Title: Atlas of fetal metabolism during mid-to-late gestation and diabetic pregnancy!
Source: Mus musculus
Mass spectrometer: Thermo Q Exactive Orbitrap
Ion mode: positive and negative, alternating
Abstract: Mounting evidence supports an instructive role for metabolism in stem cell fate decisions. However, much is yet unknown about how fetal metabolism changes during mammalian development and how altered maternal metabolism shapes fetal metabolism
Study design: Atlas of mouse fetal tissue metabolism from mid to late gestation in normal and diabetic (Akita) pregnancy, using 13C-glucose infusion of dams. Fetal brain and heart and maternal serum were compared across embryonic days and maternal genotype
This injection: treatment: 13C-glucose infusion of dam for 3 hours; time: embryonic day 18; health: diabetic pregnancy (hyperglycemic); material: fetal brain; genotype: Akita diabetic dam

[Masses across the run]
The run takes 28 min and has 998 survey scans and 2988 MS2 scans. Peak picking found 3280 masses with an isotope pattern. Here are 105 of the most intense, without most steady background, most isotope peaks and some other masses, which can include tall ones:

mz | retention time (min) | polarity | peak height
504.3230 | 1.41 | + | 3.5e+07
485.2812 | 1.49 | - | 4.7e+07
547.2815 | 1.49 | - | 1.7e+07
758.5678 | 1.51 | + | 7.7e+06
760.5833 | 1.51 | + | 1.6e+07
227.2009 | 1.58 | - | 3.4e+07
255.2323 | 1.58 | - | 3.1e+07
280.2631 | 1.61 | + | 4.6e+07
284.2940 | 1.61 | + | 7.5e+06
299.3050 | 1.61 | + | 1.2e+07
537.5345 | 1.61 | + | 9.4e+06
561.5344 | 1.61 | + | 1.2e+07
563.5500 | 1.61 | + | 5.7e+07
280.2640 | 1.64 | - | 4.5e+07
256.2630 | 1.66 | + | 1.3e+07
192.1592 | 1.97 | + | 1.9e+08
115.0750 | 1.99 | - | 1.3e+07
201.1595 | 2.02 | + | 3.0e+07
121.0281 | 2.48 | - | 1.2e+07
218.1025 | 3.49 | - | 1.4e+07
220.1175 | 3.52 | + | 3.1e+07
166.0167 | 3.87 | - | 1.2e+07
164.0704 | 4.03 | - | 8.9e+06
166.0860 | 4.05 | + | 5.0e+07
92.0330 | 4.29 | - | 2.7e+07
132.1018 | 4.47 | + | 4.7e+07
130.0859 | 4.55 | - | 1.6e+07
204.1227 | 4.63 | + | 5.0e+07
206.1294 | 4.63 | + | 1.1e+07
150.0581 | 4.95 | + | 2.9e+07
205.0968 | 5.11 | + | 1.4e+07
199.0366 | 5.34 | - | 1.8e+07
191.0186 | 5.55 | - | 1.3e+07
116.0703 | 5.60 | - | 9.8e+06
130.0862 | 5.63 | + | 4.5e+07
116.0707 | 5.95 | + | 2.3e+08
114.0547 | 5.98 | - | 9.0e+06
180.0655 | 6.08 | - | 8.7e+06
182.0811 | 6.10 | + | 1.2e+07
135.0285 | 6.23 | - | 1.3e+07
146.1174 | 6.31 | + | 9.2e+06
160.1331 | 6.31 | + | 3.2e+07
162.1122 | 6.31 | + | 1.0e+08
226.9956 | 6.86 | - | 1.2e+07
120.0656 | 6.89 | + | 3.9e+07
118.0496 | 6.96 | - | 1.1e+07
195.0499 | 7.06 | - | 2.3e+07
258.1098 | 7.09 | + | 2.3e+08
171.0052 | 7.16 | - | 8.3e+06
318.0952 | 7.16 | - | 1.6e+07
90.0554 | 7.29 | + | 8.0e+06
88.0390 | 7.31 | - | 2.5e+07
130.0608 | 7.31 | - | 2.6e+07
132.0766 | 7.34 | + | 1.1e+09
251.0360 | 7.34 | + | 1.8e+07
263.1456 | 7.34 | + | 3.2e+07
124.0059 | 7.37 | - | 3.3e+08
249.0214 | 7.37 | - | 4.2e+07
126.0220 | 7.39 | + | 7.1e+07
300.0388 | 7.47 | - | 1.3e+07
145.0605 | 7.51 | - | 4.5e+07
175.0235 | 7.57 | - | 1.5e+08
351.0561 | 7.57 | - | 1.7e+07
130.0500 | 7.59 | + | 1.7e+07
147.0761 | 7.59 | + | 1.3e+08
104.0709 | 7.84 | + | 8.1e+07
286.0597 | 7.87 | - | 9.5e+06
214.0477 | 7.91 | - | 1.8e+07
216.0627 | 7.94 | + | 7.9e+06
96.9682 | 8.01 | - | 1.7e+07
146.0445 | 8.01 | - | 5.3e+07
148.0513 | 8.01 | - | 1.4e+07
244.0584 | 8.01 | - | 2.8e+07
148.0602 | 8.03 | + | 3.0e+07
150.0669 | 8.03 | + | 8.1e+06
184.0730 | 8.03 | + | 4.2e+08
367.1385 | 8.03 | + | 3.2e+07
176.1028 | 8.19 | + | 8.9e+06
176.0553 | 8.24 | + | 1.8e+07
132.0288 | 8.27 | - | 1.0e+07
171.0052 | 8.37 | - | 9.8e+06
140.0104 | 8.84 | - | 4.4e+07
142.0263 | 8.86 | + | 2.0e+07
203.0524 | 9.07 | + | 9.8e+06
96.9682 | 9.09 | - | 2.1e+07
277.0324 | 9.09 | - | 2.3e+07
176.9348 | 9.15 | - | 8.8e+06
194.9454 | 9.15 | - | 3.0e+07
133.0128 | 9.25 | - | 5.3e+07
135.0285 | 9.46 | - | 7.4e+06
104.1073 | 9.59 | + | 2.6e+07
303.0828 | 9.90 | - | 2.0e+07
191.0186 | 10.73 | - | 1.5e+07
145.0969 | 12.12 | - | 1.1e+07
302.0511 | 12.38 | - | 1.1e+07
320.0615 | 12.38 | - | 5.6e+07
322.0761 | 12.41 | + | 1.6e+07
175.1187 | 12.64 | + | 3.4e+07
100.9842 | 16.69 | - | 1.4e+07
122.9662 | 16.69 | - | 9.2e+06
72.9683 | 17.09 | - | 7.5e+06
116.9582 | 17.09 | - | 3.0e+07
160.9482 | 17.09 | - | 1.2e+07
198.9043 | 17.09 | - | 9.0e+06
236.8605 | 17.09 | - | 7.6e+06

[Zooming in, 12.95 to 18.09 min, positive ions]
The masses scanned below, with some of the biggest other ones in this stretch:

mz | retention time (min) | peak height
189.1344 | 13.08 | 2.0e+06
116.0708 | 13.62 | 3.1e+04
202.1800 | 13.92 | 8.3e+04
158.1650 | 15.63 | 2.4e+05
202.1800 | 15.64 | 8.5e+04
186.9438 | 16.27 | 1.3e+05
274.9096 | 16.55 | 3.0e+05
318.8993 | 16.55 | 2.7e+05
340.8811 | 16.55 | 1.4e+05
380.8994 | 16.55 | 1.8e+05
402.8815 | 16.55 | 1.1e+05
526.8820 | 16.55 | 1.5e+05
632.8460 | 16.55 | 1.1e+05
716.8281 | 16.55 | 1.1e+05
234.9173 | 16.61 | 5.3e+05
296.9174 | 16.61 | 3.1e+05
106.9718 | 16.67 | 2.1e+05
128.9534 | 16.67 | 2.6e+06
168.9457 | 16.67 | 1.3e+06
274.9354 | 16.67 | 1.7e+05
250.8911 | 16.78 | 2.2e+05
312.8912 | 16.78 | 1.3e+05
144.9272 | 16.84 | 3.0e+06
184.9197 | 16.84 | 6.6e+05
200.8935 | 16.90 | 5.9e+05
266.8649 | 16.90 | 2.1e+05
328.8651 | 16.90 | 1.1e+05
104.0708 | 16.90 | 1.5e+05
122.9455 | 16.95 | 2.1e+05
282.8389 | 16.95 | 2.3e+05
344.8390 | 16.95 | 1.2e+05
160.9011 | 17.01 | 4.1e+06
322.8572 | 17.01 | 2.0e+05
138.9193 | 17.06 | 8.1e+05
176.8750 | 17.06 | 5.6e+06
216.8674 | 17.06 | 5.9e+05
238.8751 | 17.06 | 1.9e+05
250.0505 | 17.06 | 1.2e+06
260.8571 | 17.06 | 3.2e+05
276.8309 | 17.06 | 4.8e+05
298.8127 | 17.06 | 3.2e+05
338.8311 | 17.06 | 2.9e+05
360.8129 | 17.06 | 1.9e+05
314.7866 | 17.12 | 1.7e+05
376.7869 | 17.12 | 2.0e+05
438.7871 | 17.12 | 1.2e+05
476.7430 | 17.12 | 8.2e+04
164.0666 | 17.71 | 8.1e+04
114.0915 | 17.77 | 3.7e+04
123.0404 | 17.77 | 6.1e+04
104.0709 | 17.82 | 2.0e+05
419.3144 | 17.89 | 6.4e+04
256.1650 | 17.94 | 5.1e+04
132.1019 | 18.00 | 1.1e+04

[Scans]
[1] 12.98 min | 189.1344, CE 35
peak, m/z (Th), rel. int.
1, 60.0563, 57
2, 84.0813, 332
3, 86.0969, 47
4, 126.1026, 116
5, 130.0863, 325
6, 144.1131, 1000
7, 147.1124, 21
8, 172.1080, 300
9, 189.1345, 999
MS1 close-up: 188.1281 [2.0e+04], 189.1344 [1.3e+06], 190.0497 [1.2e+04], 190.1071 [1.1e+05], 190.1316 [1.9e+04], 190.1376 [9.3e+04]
Level 2: Homoarginine | C7H16N4O2 | [M+H]+ | N=C(N)NCCCCC(N)C(=O)O. Class: Carboxylic acids and derivatives.
Annotated peaks: 84.0813 C5H10N+ (loss of C2H7N3O2) | 86.0969 C5H12N+ (loss of C2H5N3O2) | 126.1026 C6H12N3+ (loss of CH5NO2) | 130.0863 C6H12NO2+ (*CCCCC(N)C(=O)O) | 144.1131 C6H14N3O+ (loss of CH3NO) | 147.1124 C6H15N2O2+ (loss of CH2N2) | 172.1080 C7H14N3O2+ (loss of NH3) | 189.1345 C7H17N4O2+ (precursor)

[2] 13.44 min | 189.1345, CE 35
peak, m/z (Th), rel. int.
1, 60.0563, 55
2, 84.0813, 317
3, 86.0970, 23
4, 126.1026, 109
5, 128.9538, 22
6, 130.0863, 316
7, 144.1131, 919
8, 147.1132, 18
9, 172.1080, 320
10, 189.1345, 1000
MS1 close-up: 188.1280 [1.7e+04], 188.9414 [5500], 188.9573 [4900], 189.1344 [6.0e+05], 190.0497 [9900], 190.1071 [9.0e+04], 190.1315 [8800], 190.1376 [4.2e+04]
C7H16N4O2, seen as [M+H]+. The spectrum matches Homoarginine, N=C(N)NCCCCC(N)C(=O)O (MSI level 2).
Annotated peaks: 84.0813 C5H10N+ (loss of C2H7N3O2) | 86.0970 C5H12N+ (loss of C2H5N3O2) | 126.1026 C6H12N3+ (loss of CH5NO2) | 130.0863 C6H12NO2+ (*CCCCC(N)C(=O)O) | 144.1131 C6H14N3O+ (loss of CH3NO) | 147.1132 C6H15N2O2+ (loss of CH2N2) | 172.1080 C7H14N3O2+ (loss of NH3) | 189.1345 C7H17N4O2+ (precursor)

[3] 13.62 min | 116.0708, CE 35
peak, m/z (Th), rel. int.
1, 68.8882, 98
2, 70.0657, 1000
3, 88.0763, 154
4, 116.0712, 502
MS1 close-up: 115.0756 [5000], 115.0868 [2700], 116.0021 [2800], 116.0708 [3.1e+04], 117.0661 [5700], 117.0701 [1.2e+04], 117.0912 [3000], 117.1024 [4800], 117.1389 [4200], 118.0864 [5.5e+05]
Composition C5H10NO2+; not identified further. Confidence 0.92. Class: Carboxylic acids and derivatives.
Structure candidates for C5H9NO2 [M+H]+, most likely first: Proline, O=C(O)C1CCCN1: 27% | pyrrolidin-2-yl formate, O=COC1CCCN1: 3% | none of these: 70%
Annotated peaks: 70.0657 C4H8N+ (loss of CH2O2) | 88.0763 C4H10NO+ (loss of CO) | 116.0712 C5H10NO2+ (precursor)

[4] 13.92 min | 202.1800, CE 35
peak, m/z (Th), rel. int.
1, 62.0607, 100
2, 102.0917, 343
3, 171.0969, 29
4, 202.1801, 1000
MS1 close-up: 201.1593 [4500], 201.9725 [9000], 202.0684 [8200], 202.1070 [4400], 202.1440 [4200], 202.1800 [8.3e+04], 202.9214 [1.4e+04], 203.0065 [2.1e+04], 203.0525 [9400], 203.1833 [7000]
Composition C11H24NO2+; not identified further. Confidence 0.98.
Structure candidates for C11H23NO2 [M+H]+, most likely first: 4-Hydroxy-1-(2-hydroxyethyl)-2,2,6,6-tetramethylpiperidine, CC1(C)CC(O)CC(C)(C)N1CCO: 46% | none of these: 54%
Annotated peaks: 62.0607 C2H8NO+ (loss of C9H16O) | 102.0917 C5H12NO+ (loss of C6H12O) | 202.1801 C11H24NO2+ (precursor)

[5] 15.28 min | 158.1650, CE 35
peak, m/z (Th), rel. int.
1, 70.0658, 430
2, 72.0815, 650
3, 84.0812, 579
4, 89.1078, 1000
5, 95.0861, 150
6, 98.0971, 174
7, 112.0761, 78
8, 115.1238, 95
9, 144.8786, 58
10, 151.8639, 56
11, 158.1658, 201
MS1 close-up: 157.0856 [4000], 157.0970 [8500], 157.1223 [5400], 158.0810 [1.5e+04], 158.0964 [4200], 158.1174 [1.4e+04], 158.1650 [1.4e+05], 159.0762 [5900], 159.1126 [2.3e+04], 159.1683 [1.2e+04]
Ion C8H20N3+, likely [M+H]+ of C8H19N3; structure open. Confidence 0.96. Class: Organonitrogen compounds.
Structure candidates for C8H19N3 [M+H]+, most likely first: NCC=CCNCCCCN (in silico): 15% | CNCCCNCC=CCN (in silico): 3% | none of these: 82%
Annotated peaks: 70.0658 C4H8N+ (loss of C4H12N2) | 72.0815 C4H10N+ (loss of C4H10N2) | 84.0812 C5H10N+ (loss of C3H10N2) | 89.1078 C4H13N2+ (loss of C4H7N) | 98.0971 C6H12N+ (loss of C2H8N2) | 115.1238 C6H15N2+ (loss of C2H5N) | 158.1658 C8H20N3+ (precursor)

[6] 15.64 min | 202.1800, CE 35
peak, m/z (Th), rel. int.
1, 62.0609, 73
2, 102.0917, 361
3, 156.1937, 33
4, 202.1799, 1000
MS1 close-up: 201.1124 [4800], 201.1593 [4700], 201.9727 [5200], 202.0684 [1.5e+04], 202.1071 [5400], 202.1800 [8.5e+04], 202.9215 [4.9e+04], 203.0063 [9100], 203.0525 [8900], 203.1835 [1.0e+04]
Composition C11H24NO2+; not identified further. Confidence 0.97.
Structure candidates for C11H23NO2 [M+H]+, most likely first: 4-Hydroxy-1-(2-hydroxyethyl)-2,2,6,6-tetramethylpiperidine, CC1(C)CC(O)CC(C)(C)N1CCO: 27% | none of these: 73%
Annotated peaks: 62.0609 C2H8NO+ (loss of C9H16O) | 102.0917 C5H12NO+ (loss of C6H12O) | 202.1799 C11H24NO2+ (precursor)

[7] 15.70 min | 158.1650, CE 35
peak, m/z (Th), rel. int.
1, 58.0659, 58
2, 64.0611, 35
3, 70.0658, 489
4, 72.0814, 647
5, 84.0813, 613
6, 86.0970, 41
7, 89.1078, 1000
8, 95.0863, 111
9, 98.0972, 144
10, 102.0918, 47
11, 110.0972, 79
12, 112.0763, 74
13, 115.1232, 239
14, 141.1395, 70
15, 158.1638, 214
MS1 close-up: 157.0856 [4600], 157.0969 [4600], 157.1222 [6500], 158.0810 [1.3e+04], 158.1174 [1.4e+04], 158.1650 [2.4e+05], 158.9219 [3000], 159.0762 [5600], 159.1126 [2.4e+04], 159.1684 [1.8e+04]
Ion C8H20N3+, likely [M+H]+ of C8H19N3; structure open. Confidence 0.96. Class: Organonitrogen compounds.
Structure candidates for C8H19N3 [M+H]+, most likely first: NCC=CCNCCCCN (in silico): 15% | CNCCCNCC=CCN (in silico): 3% | none of these: 82%
Annotated peaks: 58.0659 C3H8N+ (loss of C5H12N2) | 70.0658 C4H8N+ (loss of C4H12N2) | 72.0814 C4H10N+ (loss of C4H10N2) | 84.0813 C5H10N+ (loss of C3H10N2) | 86.0970 C5H12N+ (loss of C3H8N2) | 89.1078 C4H13N2+ (loss of C4H7N) | 98.0972 C6H12N+ (loss of C2H8N2) | 115.1232 C6H15N2+ (loss of C2H5N) | 141.1395 C8H17N2+ (loss of NH3) | 158.1638 C8H20N3+ (precursor)

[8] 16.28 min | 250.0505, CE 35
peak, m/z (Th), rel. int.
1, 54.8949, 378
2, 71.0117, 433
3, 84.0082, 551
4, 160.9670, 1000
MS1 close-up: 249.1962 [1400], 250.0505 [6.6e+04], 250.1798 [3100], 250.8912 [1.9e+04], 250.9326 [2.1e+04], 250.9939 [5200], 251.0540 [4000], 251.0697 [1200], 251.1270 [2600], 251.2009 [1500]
Composition C7H17KNO4S+; not identified further. This ion alone may not settle the call. Confidence 0.95.
Annotated peaks: 84.0082 C3H2NO2+ | 160.9670 C3H6KO3S+ (loss of C4H11NO)

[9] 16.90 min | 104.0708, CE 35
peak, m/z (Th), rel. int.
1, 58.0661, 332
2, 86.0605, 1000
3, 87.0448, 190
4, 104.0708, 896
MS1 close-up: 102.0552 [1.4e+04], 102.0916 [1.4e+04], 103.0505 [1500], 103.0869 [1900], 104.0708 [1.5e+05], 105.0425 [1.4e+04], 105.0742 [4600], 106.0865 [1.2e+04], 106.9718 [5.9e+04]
Composition C4H10NO2+; not identified further. Confidence 0.97.
Structure candidates, most likely first: HBA, CC(O)CC(N)=O as [M+H]+: 4% | 3-Aminobutanoic acid, CC(N)CC(=O)O as [M+H]+: 4% | gamma-Butyrolactone, O=C1CCCO1 as [M+NH4]+: 4% | none of these: 88%
Annotated peaks: 58.0661 C3H8N+ (loss of CH2O2) | 86.0605 C4H8NO+ (loss of H2O) | 87.0448 C4H7O2+ (loss of NH3) | 104.0708 C4H10NO2+ (precursor)

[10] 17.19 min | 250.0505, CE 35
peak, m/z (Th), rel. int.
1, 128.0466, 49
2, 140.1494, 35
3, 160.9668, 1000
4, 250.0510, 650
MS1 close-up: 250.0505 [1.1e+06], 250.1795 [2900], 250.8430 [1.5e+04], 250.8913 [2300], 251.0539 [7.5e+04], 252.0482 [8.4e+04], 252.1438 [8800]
Composition C7H17KNO4S+; not identified further. This ion alone may not settle the call. Confidence 0.96.
Annotated peaks: 128.0466 C4H11KNO+ (loss of C3H6O3S) | 160.9668 C3H6KO3S+ (loss of C4H11NO) | 250.0510 C7H17KNO4S+ (precursor)

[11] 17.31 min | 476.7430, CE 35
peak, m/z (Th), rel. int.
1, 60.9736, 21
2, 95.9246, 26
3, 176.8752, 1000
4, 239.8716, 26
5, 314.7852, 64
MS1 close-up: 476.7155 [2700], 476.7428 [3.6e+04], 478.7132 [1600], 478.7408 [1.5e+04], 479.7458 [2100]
Likely inorganic or metal-containing ion. Confidence 0.65.

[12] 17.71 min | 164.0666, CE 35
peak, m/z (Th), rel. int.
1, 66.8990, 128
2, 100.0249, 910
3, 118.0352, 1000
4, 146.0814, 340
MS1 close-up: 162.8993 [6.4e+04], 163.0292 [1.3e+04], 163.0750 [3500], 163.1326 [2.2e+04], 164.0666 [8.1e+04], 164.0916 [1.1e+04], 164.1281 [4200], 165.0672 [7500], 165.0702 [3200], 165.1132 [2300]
Reads as magnesium adduct ion (MgC6H10N3O+). Confidence 0.65.

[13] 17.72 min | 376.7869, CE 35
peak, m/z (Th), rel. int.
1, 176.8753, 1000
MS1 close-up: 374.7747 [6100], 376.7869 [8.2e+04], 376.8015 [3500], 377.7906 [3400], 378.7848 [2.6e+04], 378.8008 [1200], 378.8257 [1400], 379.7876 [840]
Likely inorganic or metal-containing ion. Confidence 0.65.

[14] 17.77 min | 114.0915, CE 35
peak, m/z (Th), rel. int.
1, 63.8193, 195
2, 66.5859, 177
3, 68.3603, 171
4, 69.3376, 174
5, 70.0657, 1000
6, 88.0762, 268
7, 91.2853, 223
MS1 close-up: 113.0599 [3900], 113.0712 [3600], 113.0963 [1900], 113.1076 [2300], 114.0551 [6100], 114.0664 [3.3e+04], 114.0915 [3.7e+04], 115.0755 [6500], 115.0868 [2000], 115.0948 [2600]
Ion C6H12NO+, likely [M+H]+ of C6H11NO; structure open. Confidence 0.86. The spectrum may be mixed.
Structure candidates for C6H13NO2 [M+H-H2O]+, most likely first: 4-(2-Hydroxyethyl)morpholine, OCCN1CCOCC1: 16% | none of these: 84%
Annotated peaks: 70.0657 C4H8N+ (loss of C2H4O) | 88.0762 C4H10NO+ (loss of C2H2)

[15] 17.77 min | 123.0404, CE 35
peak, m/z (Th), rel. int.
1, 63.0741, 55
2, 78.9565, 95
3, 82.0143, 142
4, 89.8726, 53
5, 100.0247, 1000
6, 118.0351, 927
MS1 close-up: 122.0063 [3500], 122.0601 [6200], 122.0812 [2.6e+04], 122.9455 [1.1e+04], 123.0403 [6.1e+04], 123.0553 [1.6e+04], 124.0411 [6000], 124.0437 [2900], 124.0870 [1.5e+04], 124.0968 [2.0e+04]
Reads as magnesium adduct ion (MgC4H7N2O+). Confidence 0.89.

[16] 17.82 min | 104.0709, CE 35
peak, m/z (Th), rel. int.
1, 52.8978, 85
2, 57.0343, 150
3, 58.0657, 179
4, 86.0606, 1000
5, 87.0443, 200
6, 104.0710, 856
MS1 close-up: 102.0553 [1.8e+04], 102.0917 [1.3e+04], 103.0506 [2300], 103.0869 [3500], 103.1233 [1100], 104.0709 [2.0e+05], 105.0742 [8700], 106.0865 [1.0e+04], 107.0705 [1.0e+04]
Tentatively 3-aminoisobutanoic acid, CC(CN)C(=O)O (C4H9NO2, [M+H]+). Confidence 0.62.
Structure candidates for C4H9NO2 [M+H]+, most likely first: 3-aminoisobutanoic acid, CC(CN)C(=O)O: 62% | none of these: 38%
Annotated peaks: 57.0343 C3H5O+ (loss of CH5NO) | 58.0657 C3H8N+ (loss of CH2O2) | 86.0606 C4H8NO+ (loss of H2O) | 87.0443 C4H7O2+ (loss of NH3) | 104.0710 C4H10NO2+ (precursor)

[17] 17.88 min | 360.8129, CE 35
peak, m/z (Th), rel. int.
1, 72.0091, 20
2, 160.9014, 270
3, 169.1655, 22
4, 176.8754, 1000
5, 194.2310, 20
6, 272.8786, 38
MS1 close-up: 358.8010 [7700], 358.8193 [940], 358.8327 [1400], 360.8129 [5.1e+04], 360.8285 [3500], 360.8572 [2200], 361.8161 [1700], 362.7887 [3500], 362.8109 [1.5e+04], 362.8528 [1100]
Likely inorganic or metal-containing ion. This scan alone may not settle the call. Confidence 0.78.

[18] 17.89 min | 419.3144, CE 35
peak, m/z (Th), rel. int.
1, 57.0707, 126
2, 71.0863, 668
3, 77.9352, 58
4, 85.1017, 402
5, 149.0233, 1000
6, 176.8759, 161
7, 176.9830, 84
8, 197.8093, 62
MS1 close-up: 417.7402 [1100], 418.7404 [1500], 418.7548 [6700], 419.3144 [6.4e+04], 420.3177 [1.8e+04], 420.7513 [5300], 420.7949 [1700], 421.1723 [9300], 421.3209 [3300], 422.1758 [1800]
Composition C26H43O4+; not identified further. Confidence 1.00. Class: Benzene and substituted derivatives.
Annotated peaks: 57.0707 C4H9+ | 71.0863 C5H11+ | 85.1017 C6H13+ | 149.0233 C8H5O3+

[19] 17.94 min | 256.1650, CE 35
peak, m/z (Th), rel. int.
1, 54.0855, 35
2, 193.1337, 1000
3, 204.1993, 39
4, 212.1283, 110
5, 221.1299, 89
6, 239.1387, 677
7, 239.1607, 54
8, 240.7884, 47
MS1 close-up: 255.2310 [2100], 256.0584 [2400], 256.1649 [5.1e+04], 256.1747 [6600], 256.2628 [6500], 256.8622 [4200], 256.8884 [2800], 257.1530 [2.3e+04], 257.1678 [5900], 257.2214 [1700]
Ion C12H22N3O3+, likely [M+NH4]+ of C12H18N2O3; structure open. Confidence 0.93.
Annotated peaks: 193.1337 C11H17N2O+ (loss of CH5NO2) | 212.1283 C11H18NO3+ (loss of CH4N2) | 239.1387 C12H19N2O3+ (loss of NH3)

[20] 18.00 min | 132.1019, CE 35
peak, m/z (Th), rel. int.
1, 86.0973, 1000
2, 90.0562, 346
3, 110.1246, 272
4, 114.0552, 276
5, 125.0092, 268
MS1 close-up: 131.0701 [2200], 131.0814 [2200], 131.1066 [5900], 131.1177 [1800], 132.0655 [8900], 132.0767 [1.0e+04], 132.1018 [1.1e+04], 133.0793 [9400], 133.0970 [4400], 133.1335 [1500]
Ion C6H14NO2+, likely [M+H]+ of C6H13NO2; structure open. The spectrum may be mixed.

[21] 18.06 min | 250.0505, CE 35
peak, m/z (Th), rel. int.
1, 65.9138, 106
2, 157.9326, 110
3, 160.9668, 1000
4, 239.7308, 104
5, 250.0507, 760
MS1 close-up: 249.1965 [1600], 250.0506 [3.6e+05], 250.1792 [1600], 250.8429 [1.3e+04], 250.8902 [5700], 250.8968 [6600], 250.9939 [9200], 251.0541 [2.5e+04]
Likely inorganic or metal-containing ion. Confidence 0.65.

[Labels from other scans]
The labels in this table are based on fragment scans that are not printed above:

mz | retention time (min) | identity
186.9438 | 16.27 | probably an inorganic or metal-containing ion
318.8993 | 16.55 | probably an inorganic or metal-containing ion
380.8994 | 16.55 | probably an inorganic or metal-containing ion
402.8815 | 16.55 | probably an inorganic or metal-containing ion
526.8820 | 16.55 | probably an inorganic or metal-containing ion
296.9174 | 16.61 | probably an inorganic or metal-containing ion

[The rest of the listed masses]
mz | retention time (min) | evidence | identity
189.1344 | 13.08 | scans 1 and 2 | putatively Homoarginine, C7H16N4O2 [M+H]+
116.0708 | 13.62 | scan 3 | C5H10NO2+
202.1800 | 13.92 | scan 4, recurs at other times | C11H24NO2+ (perhaps background, or a peak's tail)
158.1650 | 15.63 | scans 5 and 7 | probably C8H19N3 [M+H]+
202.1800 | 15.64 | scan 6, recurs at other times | C11H24NO2+ (perhaps background, or a peak's tail)
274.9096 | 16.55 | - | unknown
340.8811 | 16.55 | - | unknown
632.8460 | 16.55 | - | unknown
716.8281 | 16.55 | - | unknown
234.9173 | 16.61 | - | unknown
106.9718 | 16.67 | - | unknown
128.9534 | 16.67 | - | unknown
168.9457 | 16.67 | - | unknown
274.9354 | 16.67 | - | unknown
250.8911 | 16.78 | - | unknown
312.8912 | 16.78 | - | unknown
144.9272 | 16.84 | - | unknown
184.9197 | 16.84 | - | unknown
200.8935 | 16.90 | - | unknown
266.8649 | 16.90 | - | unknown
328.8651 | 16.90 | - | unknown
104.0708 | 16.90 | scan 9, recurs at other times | C4H10NO2+ (perhaps background, or a peak's tail)
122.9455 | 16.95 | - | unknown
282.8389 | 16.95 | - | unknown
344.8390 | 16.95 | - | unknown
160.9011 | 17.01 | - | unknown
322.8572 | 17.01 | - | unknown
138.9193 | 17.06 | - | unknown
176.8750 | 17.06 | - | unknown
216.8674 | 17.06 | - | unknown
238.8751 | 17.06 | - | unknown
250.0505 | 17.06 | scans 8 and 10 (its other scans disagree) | probably C7H17KNO4S+
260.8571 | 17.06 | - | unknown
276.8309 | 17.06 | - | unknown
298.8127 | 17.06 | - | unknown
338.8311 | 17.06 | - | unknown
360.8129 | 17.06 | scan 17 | probably an inorganic or metal-containing ion
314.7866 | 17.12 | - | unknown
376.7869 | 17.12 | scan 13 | probably an inorganic or metal-containing ion
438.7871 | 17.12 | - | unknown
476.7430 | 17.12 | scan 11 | probably an inorganic or metal-containing ion
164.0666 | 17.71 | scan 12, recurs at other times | probably a magnesium adduct ion (perhaps background, or a peak's tail)
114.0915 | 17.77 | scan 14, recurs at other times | probably C6H11NO [M+H]+ (the spectrum may be mixed) (perhaps background, or a peak's tail)
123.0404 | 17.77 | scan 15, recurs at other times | probably a magnesium adduct ion (perhaps background, or a peak's tail)
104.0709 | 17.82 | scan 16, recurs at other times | tentatively 3-aminoisobutanoic acid, C4H9NO2 [M+H]+ (perhaps background, or a peak's tail)
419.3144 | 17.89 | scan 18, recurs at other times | C26H43O4+ (perhaps background, or a peak's tail)
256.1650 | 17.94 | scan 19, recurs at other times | probably C12H18N2O3 [M+NH4]+ (perhaps background, or a peak's tail)
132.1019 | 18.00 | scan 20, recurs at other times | probably C6H13NO2 [M+H]+ (the spectrum may be mixed) (perhaps background, or a peak's tail)